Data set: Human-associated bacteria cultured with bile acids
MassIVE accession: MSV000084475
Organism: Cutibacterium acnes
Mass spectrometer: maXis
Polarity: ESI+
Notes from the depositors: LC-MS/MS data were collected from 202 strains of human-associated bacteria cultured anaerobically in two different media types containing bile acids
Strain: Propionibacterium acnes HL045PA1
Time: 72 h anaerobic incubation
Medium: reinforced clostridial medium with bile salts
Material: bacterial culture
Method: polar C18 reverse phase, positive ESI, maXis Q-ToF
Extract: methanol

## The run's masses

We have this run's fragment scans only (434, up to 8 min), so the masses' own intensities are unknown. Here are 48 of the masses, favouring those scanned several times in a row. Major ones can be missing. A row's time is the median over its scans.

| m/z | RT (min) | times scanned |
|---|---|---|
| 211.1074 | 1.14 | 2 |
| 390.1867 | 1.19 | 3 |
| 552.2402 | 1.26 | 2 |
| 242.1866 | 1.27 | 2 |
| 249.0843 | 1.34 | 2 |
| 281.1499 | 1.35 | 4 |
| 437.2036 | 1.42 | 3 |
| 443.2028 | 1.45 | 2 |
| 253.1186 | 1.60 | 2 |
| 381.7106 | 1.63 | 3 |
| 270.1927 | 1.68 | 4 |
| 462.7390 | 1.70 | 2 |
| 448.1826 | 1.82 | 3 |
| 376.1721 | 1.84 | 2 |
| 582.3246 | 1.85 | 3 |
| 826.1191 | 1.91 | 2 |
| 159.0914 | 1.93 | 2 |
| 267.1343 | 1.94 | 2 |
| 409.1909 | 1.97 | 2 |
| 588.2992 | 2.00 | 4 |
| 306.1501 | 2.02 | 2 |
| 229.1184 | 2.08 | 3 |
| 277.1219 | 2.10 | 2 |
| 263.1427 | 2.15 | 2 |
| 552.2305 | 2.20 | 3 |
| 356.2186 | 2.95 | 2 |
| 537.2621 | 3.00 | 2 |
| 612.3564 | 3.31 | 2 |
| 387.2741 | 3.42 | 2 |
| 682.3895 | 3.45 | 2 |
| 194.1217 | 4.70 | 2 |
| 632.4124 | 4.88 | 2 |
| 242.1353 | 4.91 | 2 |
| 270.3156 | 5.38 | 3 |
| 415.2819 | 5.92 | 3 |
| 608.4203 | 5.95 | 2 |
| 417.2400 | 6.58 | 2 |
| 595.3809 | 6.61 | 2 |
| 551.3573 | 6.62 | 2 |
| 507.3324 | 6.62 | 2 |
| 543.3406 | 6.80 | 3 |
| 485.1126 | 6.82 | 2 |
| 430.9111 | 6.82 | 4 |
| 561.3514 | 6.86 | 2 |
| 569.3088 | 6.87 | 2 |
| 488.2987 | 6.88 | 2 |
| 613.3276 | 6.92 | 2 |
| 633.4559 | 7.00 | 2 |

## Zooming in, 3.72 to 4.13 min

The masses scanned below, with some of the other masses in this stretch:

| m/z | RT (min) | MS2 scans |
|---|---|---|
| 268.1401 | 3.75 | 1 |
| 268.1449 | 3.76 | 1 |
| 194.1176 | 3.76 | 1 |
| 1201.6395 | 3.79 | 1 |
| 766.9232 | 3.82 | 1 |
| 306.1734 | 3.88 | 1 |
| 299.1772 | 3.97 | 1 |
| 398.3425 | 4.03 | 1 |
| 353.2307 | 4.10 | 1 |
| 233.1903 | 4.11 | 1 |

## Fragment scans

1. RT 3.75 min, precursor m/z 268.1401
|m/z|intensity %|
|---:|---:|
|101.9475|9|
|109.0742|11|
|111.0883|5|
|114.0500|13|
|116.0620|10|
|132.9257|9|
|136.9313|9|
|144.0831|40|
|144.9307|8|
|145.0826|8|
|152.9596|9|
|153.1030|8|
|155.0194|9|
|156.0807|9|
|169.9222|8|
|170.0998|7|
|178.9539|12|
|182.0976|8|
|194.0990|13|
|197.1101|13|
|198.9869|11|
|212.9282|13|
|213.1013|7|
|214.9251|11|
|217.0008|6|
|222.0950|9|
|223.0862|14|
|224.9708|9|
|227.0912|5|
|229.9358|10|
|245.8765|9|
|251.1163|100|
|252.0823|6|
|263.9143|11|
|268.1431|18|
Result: Low-mass fragments fit 156.0807 C11H10N+, 153.1030 C8H13N2O+.

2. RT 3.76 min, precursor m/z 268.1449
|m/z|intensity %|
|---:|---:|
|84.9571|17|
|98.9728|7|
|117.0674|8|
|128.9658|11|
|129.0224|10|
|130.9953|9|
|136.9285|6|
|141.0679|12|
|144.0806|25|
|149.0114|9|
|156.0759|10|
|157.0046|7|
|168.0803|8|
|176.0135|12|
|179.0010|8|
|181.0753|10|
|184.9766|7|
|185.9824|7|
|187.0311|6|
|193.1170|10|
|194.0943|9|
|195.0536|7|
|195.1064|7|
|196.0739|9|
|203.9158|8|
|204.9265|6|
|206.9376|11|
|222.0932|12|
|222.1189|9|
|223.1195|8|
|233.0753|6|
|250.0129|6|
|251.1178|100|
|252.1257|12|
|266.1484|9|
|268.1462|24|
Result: Likely formula C16H17N3O ([M+H]+, ion C16H18N3O+).
Peak formulas, by exact mass: 268.1462 C16H18N3O+ (precursor) | 252.1257 C16H16N2O+• | 251.1178 C16H15N2O+ | 181.0753 C12H9N2+ | 168.0803 C12H10N+ | 144.0806 C10H10N+

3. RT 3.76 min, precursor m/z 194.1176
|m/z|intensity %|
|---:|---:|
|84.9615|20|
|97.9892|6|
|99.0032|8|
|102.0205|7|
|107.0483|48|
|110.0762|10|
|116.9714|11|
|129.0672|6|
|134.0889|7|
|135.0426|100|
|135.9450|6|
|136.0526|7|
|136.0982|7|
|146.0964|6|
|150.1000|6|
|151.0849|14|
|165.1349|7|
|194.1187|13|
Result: Composition C11H16NO2+; not identified further. A better scan would help confirm this.

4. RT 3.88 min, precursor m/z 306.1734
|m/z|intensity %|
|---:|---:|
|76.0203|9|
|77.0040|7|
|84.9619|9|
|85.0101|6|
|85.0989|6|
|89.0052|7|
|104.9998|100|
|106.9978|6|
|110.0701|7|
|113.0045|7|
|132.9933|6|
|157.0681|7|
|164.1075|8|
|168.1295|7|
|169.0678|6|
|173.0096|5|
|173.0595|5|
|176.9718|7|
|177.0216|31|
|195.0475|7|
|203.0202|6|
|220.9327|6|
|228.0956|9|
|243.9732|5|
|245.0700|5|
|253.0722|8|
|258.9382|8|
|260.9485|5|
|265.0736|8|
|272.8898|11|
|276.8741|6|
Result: Ion formula probably C14H28NO4S+.
Peak formulas, by exact mass: 177.0216 C6H9O4S+ | 164.1075 C10H14NO+ | 157.0681 C8H13OS+ | 104.9998 C3H5O2S+ | 89.0052 C3H5OS+ | 85.0101 C4H5S+

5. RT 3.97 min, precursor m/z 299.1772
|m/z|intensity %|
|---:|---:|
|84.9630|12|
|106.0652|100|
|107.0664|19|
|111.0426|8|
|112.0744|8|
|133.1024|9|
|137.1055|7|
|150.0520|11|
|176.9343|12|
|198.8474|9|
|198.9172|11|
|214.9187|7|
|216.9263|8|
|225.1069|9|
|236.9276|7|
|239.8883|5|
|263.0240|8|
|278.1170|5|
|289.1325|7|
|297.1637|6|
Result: Ion formula probably C18H23N2O2+. A better scan would help confirm this.
Peak formulas, by exact mass: 106.0652 C7H8N+

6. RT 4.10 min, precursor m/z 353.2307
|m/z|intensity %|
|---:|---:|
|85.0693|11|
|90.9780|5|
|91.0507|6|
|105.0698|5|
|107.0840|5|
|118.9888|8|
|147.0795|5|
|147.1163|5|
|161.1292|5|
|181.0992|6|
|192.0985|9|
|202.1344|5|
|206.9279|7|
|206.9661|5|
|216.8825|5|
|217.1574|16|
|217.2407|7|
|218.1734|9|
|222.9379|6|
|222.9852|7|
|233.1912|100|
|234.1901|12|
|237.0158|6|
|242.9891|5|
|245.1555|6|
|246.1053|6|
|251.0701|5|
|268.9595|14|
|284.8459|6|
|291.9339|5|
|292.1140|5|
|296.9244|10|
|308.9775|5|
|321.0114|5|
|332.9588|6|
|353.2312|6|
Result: Ion formula probably C20H33O5+. A better scan would help confirm this.
Peak formulas, by exact mass: 353.2312 C20H33O5+ (precursor) | 233.1912 C16H25O+ | 217.1574 C15H21O+ | 147.1163 C11H15+ | 147.0795 C10H11O+ | 105.0698 C8H9+

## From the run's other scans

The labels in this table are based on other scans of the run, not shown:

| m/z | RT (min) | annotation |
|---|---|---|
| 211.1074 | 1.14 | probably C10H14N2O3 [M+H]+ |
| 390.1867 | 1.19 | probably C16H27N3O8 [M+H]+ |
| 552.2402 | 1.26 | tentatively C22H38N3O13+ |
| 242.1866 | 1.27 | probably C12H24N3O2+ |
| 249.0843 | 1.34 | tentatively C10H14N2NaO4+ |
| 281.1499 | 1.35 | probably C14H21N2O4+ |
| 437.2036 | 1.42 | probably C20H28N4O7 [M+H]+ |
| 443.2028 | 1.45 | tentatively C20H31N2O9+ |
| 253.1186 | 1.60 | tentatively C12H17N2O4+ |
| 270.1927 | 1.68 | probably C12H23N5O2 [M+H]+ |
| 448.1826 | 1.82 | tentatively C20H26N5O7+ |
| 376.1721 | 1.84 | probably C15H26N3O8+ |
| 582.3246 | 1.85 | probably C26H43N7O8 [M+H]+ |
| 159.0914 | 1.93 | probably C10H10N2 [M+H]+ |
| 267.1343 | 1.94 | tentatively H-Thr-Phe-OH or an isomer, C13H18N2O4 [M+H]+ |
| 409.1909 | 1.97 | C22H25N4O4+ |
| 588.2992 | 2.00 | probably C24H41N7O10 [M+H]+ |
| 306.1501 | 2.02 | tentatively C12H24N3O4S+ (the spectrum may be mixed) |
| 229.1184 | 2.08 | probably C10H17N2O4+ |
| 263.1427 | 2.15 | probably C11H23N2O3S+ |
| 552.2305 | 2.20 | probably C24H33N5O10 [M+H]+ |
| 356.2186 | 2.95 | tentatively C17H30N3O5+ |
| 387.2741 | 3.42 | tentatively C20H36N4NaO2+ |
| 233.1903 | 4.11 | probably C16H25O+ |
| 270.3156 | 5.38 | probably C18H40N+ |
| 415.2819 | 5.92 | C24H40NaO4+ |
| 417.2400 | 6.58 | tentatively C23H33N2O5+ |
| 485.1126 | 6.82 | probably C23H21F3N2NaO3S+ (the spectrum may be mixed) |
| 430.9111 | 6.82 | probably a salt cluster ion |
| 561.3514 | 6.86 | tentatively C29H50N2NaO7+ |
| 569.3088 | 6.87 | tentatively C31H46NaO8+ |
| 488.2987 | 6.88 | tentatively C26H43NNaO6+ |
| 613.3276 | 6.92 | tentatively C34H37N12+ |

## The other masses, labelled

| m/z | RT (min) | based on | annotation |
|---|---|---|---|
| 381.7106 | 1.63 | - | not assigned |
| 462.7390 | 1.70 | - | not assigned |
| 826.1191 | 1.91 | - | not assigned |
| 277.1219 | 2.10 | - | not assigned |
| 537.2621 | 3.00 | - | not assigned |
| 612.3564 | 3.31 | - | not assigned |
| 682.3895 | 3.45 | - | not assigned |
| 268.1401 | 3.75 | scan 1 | not assigned |
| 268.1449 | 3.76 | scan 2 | probably C16H17N3O [M+H]+ |
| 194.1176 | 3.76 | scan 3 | probably C11H16NO2+ |
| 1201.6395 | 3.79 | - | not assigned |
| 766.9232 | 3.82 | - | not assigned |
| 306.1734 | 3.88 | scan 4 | tentatively C14H28NO4S+ |
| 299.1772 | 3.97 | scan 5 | tentatively C18H23N2O2+ |
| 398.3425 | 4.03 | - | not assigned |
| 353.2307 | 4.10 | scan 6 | tentatively C20H33O5+ |
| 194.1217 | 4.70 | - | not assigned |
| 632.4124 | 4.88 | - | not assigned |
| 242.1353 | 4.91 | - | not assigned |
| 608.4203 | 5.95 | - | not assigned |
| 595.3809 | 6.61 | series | probably an ethoxylated polymer, one of a series with steps of C2H4O |
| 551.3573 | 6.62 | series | probably an ethoxylated polymer, one of a series with steps of C2H4O |
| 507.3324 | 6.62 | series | probably an ethoxylated polymer, one of a series with steps of C2H4O |
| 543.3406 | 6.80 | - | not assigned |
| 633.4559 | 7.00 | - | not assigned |